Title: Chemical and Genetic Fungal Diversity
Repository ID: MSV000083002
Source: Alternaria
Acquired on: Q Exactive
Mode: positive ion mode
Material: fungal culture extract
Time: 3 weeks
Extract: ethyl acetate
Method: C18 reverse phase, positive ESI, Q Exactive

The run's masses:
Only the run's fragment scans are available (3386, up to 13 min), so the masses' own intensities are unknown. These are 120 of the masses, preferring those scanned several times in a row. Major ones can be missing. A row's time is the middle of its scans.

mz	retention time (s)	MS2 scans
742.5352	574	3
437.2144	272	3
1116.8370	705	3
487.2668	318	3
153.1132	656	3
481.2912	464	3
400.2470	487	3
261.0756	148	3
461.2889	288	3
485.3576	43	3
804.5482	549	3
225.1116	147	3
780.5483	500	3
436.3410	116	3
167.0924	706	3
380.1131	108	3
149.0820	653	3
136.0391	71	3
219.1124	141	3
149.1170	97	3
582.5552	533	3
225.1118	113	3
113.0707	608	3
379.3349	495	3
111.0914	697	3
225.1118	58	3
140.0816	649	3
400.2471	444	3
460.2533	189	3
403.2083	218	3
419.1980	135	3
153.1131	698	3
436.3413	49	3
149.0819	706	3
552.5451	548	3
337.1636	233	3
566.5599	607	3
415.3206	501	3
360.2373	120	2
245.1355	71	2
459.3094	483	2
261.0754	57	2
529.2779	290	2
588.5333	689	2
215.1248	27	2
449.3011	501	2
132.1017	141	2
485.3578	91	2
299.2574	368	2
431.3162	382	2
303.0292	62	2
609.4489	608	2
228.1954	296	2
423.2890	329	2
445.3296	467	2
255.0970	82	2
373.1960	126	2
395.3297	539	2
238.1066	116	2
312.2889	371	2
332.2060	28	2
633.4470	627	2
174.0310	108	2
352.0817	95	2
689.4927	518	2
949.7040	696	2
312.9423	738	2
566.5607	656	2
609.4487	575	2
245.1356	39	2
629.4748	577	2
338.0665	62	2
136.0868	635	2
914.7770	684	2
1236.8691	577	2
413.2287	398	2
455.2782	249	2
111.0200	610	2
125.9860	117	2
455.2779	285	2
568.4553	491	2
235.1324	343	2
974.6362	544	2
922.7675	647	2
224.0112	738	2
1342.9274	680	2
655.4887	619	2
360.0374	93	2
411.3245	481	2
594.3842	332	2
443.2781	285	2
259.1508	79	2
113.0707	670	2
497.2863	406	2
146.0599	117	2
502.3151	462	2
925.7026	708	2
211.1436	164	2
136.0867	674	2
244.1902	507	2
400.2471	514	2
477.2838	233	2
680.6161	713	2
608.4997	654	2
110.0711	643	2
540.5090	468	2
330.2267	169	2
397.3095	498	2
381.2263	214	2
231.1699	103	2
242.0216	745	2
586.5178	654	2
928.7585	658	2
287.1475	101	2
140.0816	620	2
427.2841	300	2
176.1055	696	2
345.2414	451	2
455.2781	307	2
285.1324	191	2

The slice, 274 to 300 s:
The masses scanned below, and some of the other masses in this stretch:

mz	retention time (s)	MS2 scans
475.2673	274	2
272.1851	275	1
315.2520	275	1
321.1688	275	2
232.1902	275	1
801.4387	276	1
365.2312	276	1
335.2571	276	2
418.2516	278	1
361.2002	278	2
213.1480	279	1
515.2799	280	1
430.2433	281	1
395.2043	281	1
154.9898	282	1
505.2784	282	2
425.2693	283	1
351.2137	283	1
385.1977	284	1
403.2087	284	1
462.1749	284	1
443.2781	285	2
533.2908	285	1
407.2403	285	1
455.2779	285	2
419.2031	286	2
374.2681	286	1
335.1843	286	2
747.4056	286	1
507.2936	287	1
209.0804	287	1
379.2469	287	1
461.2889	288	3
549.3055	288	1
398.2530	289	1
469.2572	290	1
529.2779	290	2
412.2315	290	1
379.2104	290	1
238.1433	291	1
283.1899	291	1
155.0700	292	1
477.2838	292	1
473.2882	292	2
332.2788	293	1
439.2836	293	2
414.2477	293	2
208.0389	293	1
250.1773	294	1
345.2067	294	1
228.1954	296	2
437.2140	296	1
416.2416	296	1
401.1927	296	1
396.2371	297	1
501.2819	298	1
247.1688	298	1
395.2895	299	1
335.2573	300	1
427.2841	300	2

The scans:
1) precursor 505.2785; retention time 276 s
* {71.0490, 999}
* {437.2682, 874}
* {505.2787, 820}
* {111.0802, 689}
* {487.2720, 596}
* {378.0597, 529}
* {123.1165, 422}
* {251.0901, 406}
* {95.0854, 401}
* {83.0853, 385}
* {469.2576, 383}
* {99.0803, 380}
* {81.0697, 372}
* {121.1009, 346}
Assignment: Ion formula C28H41O8+; adduct and structure open. Estimated probability 0.93.
Peaks: 71.0490 C4H7O+; 81.0697 C6H9+; 83.0853 C6H11+; 95.0854 C7H11+; 99.0803 C6H11O+; 111.0802 C7H11O+; 251.0901 C13H15O5+; 469.2576 C28H37O6+ loss of 2 H2O; 505.2787 C28H41O8+ precursor

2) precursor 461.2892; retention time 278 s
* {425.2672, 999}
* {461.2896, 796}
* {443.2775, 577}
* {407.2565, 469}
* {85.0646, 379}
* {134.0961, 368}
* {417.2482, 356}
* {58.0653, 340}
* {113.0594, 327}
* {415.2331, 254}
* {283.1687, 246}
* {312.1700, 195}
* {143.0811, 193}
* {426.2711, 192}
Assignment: C27H41O6+; most likely C27H40O6 as [M+H]+. No structure assigned. This scan alone may not settle the call. Estimated probability 0.81.
Peaks: 85.0646 C5H9O+; 113.0594 C6H9O2+; 283.1687 C19H23O2+; 407.2565 C27H35O3+ loss of 3 H2O; 425.2672 C27H37O4+ loss of 2 H2O; 443.2775 C27H39O5+ loss of H2O; 461.2896 C27H41O6+ precursor

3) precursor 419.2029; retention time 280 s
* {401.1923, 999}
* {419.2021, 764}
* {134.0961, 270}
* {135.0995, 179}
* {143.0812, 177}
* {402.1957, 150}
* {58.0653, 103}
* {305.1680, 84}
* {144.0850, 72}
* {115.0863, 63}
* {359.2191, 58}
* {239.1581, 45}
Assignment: C21H32NaO7+; most likely C21H32O7 as [M+Na]+. No structure assigned. Estimated probability 0.85.
Peaks: 401.1923 C21H30NaO6+ loss of H2O; 419.2021 C21H32NaO7+ precursor

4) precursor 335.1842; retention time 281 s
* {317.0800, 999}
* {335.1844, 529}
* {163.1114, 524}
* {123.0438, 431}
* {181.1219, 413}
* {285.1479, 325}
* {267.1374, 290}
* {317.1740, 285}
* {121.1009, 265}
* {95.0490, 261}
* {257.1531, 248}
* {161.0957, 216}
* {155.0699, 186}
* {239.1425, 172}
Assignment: C19H27O5+; most likely C19H26O5 as [M+H]+. No structure assigned. Estimated probability 0.91.
Peaks: 95.0490 C6H7O+; 123.0438 C7H7O2+; 155.0699 C8H11O3+; 161.0957 C11H13O+; 163.1114 C11H15O+; 181.1219 C11H17O2+; 239.1425 C17H19O+; 257.1531 C17H21O2+ loss of C2H6O3; 267.1374 C18H19O2+; 285.1479 C18H21O3+; 317.1740 C19H25O4+ loss of H2O; 335.1844 C19H27O5+ precursor
Chance of each structure for C19H26O5 [M+H]+: Methyl nortricycloalternarate, COC(=O)CCC(C)C1=CCC2(C)OC3=C(CC12)C(=O)CCC3O (0.06); COC1CCC(=O)C2=C1OC1(C)CC=C(C(C)CCC(=O)O)C1C2 (in silico) (0.04); not listed (0.90)

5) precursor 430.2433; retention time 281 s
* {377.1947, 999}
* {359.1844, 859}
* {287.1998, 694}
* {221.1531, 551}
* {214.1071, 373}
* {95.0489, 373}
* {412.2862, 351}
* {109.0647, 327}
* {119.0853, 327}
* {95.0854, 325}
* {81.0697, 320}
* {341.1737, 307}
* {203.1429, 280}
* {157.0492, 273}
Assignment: Tentative composition C21H36NO8+. Another ion of the same compound would help confirm this. Estimated probability 0.58.
Peaks: 81.0697 C6H9+; 95.0489 C6H7O+; 95.0854 C7H11+; 109.0647 C7H9O+; 119.0853 C9H11+; 157.0492 C7H9O4+; 203.1429 C14H19O+; 214.1071 C10H16NO4+; 221.1531 C14H21O2+; 287.1998 C19H27O2+; 341.1737 C21H25O4+; 359.1844 C21H27O5+; 377.1947 C21H29O6+ loss of 2 H2O + NH3

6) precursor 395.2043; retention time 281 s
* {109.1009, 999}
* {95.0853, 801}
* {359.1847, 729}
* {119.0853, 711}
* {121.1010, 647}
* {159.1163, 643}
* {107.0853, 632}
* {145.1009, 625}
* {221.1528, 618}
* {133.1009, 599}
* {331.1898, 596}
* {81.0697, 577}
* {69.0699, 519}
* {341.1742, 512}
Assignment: C21H31O7+; most likely C21H30O7 as [M+H]+. No structure assigned. This scan alone may not settle the call. Estimated probability 0.82.
Peaks: 69.0699 C5H9+; 81.0697 C6H9+; 95.0853 C7H11+; 107.0853 C8H11+; 109.1009 C8H13+; 119.0853 C9H11+; 145.1009 C11H13+; 159.1163 C12H15+; 221.1528 C14H21O2+; 331.1898 C20H27O4+ loss of CH2O2 + H2O; 341.1742 C21H25O4+ loss of 3 H2O; 359.1847 C21H27O5+ loss of 2 H2O
Chance of each structure for C21H30O7 [M+H]+: Emerone C, Cc1oc(=O)c2c(c1C)OC1(C)C(C2)C(C)C(C)(O)OC1C(O)C(=O)C(C)C (0.31); not listed (0.69)

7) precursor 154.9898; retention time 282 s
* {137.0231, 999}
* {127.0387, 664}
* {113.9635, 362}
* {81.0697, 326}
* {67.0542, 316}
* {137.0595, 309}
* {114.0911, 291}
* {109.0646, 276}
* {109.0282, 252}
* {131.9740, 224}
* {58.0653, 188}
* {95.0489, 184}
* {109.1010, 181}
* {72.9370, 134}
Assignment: Likely iron adduct ion: FeC4H7N2O+. This scan alone may not settle the call. Estimated probability 0.91.

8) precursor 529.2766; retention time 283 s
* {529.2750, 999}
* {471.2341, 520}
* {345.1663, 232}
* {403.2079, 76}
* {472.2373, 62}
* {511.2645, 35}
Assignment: C28H42NaO8+; most likely C28H42O8 as [M+Na]+. No structure assigned. Estimated probability 0.77.
Peaks: 345.1663 C18H26NaO5+; 403.2079 C21H32NaO6+; 471.2341 C25H36NaO7+ loss of C3H6O; 511.2645 C28H40NaO7+ loss of H2O; 529.2750 C28H42NaO8+ precursor

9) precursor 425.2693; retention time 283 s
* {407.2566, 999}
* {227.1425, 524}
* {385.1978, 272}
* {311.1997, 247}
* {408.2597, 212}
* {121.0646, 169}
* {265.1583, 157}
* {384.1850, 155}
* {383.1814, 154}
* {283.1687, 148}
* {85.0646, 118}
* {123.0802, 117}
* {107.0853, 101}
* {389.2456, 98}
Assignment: By mass alone: 123.0802 C8H11O+, 121.0646 C8H9O+, 107.0853 C8H11+, 85.0646 C5H9O+. No formula scored well. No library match. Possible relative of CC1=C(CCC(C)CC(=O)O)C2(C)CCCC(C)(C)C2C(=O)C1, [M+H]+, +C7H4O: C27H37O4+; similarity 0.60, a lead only.

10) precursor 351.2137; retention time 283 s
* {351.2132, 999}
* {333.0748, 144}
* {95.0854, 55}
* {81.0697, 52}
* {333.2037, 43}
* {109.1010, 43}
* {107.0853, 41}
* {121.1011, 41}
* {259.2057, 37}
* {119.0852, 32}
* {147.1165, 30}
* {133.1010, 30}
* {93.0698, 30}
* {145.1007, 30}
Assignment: C18H32NaO5+; most likely C18H32O5 as [M+Na]+. No structure assigned. This scan alone may not settle the call. Estimated probability 0.82.
Peaks: 81.0697 C6H9+; 93.0698 C7H9+; 95.0854 C7H11+; 107.0853 C8H11+; 109.1010 C8H13+; 119.0852 C9H11+; 145.1007 C11H13+; 147.1165 C11H15+; 259.2057 C18H27O+; 333.2037 C18H30NaO4+ loss of H2O; 351.2132 C18H32NaO5+ precursor

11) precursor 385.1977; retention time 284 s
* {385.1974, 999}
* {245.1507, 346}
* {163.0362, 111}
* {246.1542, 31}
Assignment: C21H30NaO5+; most likely C21H30O5 as [M+Na]+. No structure assigned. Estimated probability 0.72.
Peaks: 163.0362 C7H8NaO3+; 245.1507 C14H22NaO2+; 385.1974 C21H30NaO5+ precursor
Chance of each structure for C21H30O5 [M+Na]+: Talarolutin A, CC1CC(=O)C2=C(O1)OC1(C)CCC3C(C)(C)C(O)CC(=O)C3(C)C1C2 (0.06); CC1CC(=O)C2=C(O1)OC1(C)CCC3(O)C(C)(C)CCC(=O)C3(C)C1C2 (0.04); not listed (0.90)

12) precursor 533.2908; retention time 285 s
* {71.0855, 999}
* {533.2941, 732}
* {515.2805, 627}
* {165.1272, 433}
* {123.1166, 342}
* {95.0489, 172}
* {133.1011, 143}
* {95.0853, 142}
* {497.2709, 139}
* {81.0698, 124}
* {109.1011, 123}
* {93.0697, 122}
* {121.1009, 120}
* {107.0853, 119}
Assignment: Mass differences fit H2O to 515.2805, 2 H2O to 497.2709. By mass alone: 165.1272 C11H17O+, 109.1011 C8H13+, 107.0853 C8H11+, 95.0853 C7H11+, 95.0489 C6H7O+, 93.0697 C7H9+, 81.0698 C6H9+, 71.0855 C5H11+. Tentative formulas, best first: C21H45N2O13+ 0.30. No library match.

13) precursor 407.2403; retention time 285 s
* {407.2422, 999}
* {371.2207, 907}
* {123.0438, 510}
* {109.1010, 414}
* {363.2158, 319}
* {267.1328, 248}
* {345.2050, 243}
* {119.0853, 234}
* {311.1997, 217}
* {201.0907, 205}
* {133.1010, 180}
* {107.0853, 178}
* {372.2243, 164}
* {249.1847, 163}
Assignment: C23H35O6+; most likely C23H34O6 as [M+H]+. No structure assigned. Estimated probability 0.88.
Peaks: 107.0853 C8H11+; 109.1010 C8H13+; 119.0853 C9H11+; 123.0438 C7H7O2+; 201.0907 C13H13O2+; 249.1847 C16H25O2+; 311.1997 C21H27O2+; 345.2050 C21H29O4+ loss of C2H6O2; 363.2158 C21H31O5+ loss of C2H4O; 371.2207 C23H31O4+ loss of 2 H2O; 407.2422 C23H35O6+ precursor

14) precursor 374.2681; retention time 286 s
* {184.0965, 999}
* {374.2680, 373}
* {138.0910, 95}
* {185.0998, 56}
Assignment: Tentative composition C23H36NO3+. Another ion of the same compound would help confirm this. Estimated probability 0.50.
Peaks: 138.0910 C8H12NO+; 184.0965 C9H14NO3+; 374.2680 C23H36NO3+ precursor

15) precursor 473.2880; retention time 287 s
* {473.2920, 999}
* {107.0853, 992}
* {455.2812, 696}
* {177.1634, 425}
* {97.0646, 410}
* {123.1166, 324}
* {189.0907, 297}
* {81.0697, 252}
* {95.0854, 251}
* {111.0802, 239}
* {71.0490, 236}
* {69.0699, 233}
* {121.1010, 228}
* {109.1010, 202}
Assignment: By mass alone: 111.0802 C7H11O+, 109.1010 C8H13+, 107.0853 C8H11+, 97.0646 C6H9O+, 95.0854 C7H11+, 81.0697 C6H9+, 71.0490 C4H7O+, 69.0699 C5H9+. No formula scored well. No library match.

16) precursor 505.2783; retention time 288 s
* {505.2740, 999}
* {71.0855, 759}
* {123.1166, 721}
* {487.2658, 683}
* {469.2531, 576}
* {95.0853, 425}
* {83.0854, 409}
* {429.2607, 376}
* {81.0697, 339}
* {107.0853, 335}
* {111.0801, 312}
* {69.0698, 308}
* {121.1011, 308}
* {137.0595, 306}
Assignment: By mass alone: 137.0595 C8H9O2+, 111.0801 C7H11O+, 107.0853 C8H11+, 95.0853 C7H11+, 83.0854 C6H11+, 81.0697 C6H9+, 71.0855 C5H11+, 69.0698 C5H9+. No formula scored well. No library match.

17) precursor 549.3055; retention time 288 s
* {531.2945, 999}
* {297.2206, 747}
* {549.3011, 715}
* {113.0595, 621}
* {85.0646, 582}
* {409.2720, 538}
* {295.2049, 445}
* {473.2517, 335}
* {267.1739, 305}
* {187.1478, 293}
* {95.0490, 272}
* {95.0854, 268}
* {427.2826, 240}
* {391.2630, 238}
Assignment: Mass differences fit H2O to 531.2945. Tentative formulas, best first: C30H45O9+ 0.65; C31H41N4O5+ 0.11. Assuming C30H45O9+: peaks explained: 531.2945 C30H43O8+, 473.2517 C27H37O7+, 427.2826 C27H39O4+, 409.2720 C27H37O3+, 391.2630 C27H35O2+, 297.2206 C21H29O+, 295.2049 C21H27O+, 267.1739 C19H23O+, 187.1478 C14H19+, 113.0595 C6H9O2+, 95.0854 C7H11+, 95.0490 C6H7O+, 85.0646 C5H9O+. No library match.

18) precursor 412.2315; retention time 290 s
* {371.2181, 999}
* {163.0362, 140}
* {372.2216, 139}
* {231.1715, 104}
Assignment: C21H34NO7+; most likely C21H30O7 as [M+NH4]+. No structure assigned. Some main peaks are unassigned, so the spectrum may be mixed.

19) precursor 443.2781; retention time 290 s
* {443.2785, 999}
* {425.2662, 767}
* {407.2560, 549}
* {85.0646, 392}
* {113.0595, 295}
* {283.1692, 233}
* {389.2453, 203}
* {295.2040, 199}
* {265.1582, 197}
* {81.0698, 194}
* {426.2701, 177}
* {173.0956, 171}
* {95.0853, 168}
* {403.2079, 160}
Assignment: This mass peaks at the same time as that of scan 2, and the two masses fit one molecule, C27H40O6, as [M+H]+ there and [M+H-H2O]+ here. So this ion is probably C27H39O5+.
Peaks: 81.0698 C6H9+; 85.0646 C5H9O+; 95.0853 C7H11+; 113.0595 C6H9O2+; 173.0956 C12H13O+; 265.1582 C19H21O+; 283.1692 C19H23O2+; 295.2040 C21H27O+; 407.2560 C27H35O3+ loss of 2 H2O; 443.2785 C27H39O5+ precursor

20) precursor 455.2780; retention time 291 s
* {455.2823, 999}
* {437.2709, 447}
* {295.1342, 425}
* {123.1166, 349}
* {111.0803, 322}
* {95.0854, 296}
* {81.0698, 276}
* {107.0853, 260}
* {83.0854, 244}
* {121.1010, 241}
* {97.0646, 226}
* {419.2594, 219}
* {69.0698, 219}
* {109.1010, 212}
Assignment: By mass alone: 111.0803 C7H11O+, 109.1010 C8H13+, 107.0853 C8H11+, 97.0646 C6H9O+, 95.0854 C7H11+, 83.0854 C6H11+, 81.0698 C6H9+, 69.0698 C5H9+. No formula scored well. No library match.

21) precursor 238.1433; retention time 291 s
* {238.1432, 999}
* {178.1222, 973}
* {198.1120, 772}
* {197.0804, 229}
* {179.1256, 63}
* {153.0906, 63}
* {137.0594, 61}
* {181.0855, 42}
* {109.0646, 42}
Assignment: Tentative composition C13H20NO3+. Estimated probability 0.62.
Peaks: 109.0646 C7H9O+; 137.0594 C8H9O2+; 153.0906 C9H13O2+ loss of C4H7NO; 178.1222 C11H16NO+ loss of C2H4O2; 181.0855 C10H13O3+ loss of C3H7N; 198.1120 C10H16NO3+ loss of C3H4; 238.1432 C13H20NO3+ precursor

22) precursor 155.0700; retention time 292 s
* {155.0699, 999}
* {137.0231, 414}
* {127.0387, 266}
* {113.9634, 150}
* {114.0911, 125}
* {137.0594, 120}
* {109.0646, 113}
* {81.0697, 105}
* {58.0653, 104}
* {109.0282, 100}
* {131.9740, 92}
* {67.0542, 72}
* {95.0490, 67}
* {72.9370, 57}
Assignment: C8H11O3+; most likely C8H10O3 as [M+H]+. No structure assigned.

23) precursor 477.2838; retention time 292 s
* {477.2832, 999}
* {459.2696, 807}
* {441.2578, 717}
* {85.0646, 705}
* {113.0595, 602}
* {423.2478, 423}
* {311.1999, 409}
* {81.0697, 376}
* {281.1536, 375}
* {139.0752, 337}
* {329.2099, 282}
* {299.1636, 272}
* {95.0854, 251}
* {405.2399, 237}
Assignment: Ion formula C27H41O7+; adduct and structure open. Estimated probability 0.97.
Peaks: 81.0697 C6H9+; 85.0646 C5H9O+; 95.0854 C7H11+; 113.0595 C6H9O2+; 139.0752 C8H11O2+; 299.1636 C19H23O3+; 311.1999 C21H27O2+; 329.2099 C21H29O3+; 477.2832 C27H41O7+ precursor

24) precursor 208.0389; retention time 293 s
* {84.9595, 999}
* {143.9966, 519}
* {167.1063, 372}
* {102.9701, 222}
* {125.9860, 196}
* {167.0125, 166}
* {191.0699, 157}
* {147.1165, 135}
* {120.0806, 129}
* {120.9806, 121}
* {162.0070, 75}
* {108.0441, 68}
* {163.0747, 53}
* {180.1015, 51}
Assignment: Likely calcium adduct ion: CaC7H10N3O2+. Estimated probability 0.53.

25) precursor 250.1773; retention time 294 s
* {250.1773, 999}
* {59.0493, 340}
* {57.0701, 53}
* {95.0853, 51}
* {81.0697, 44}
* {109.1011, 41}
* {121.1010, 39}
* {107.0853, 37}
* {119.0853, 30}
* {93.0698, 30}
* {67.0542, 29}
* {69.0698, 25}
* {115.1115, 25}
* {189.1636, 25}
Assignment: Tentatively 13-aminotridec-8-enoic acid, NCCCCC=CCCCCCCC(=O)O or a related isomer (C13H25NO2, [M+Na]+). Estimated probability 0.61. Class: Fatty Acyls. Another ion of the same compound would help confirm this.
Peaks: 57.0701 C4H9+; 59.0493 C3H7O+; 67.0542 C5H7+; 69.0698 C5H9+; 81.0697 C6H9+; 93.0698 C7H9+; 95.0853 C7H11+; 107.0853 C8H11+; 109.1011 C8H13+; 115.1115 C7H15O+; 119.0853 C9H11+; 250.1773 C13H25NNaO2+ precursor

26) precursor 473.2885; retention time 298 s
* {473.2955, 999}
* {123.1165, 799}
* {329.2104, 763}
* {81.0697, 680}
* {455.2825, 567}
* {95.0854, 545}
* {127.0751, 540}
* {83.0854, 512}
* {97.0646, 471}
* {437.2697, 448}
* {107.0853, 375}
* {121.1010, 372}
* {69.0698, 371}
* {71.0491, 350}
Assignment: Tentative formulas, best first: C28H41O6+ 0.77. Assuming C28H41O6+: peaks explained: 329.2104 C21H29O3+, 127.0751 C7H11O2+, 107.0853 C8H11+, 97.0646 C6H9O+, 95.0854 C7H11+, 83.0854 C6H11+, 81.0697 C6H9+, 71.0491 C4H7O+, 69.0698 C5H9+. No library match. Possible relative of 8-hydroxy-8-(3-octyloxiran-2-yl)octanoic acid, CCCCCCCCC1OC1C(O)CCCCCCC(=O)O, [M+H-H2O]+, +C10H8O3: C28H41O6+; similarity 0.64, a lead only.

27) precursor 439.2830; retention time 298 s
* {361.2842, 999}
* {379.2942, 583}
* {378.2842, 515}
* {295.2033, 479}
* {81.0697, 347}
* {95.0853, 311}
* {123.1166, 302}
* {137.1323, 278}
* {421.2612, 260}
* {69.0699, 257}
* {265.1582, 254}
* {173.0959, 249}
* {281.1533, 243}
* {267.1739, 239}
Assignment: Ion formula C28H39O4+; adduct and structure open. This scan alone may not settle the call. Estimated probability 0.96.
Peaks: 69.0699 C5H9+; 81.0697 C6H9+; 95.0853 C7H11+; 137.1323 C10H17+; 173.0959 C12H13O+; 265.1582 C19H21O+; 267.1739 C19H23O+; 281.1533 C19H21O2+

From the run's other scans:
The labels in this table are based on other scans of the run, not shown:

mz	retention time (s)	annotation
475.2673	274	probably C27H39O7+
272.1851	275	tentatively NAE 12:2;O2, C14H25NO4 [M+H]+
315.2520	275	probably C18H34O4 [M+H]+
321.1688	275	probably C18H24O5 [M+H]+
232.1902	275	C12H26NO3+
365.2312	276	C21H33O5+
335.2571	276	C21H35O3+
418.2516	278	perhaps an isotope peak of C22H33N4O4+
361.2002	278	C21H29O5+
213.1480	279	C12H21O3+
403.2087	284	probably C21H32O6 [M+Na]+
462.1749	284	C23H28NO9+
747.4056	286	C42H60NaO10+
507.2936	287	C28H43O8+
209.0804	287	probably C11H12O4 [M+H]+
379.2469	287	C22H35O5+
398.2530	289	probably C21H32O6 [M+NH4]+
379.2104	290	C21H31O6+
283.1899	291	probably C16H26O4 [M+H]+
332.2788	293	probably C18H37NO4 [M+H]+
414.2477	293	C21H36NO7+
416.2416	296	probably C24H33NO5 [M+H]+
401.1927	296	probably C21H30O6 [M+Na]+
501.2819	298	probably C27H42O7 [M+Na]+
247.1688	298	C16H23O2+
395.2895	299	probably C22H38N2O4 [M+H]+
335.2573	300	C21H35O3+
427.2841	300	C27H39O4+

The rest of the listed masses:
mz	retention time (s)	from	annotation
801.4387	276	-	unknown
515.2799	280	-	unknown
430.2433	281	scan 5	tentatively C21H36NO8+
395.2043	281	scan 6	probably C21H30O7 [M+H]+
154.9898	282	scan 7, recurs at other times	probably an iron adduct ion (perhaps background, or a peak's tail)
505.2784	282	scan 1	C28H41O8+
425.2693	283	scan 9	unknown
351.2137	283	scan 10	probably C18H32O5 [M+Na]+
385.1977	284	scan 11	probably C21H30O5 [M+Na]+
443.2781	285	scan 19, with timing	probably [M+H-H2O]+ of the molecule that gives 461.2889 (C27H40O6)
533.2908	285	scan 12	unknown
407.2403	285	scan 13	probably C23H34O6 [M+H]+
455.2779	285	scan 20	unknown
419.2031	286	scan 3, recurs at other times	probably C21H32O7 [M+Na]+ (perhaps background, or a peak's tail)
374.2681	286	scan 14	tentatively C23H36NO3+
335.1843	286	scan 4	probably C19H26O5 [M+H]+
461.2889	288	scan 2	probably C27H40O6 [M+H]+
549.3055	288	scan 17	unknown
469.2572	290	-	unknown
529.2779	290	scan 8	probably C28H42O8 [M+Na]+
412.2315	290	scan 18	probably C21H30O7 [M+NH4]+ (the spectrum may be mixed)
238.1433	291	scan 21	tentatively C13H20NO3+
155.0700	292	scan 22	probably C8H10O3 [M+H]+
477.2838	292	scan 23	C27H41O7+
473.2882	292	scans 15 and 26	unknown
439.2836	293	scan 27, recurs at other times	probably C28H39O4+ (perhaps background, or a peak's tail)
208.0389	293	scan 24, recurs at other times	probably a calcium adduct ion (perhaps background, or a peak's tail)
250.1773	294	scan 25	tentatively 13-aminotridec-8-enoic acid or an isomer, C13H25NO2 [M+Na]+
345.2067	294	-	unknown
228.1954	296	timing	probably [M+H]+ of the molecule that gives 250.1773 (tentatively 13-aminotridec-8-enoic acid or an isomer)
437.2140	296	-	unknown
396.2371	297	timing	probably [M+NH4]+ of the molecule that gives 401.1927 (C21H30O6)

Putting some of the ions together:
- At 288 s, 2 masses probably come from one molecule, C27H40O6: 461.2889 [M+H]+ and 443.2781 [M+H-H2O]+.
- At 294 s, 2 masses probably come from one molecule, tentatively 13-aminotridec-8-enoic acid or an isomer (C13H25NO2): 250.1773 [M+Na]+ and 228.1954 [M+H]+.
- At 296 s, 2 masses probably come from one molecule, C21H30O6: 401.1927 [M+Na]+ and 396.2371 [M+NH4]+.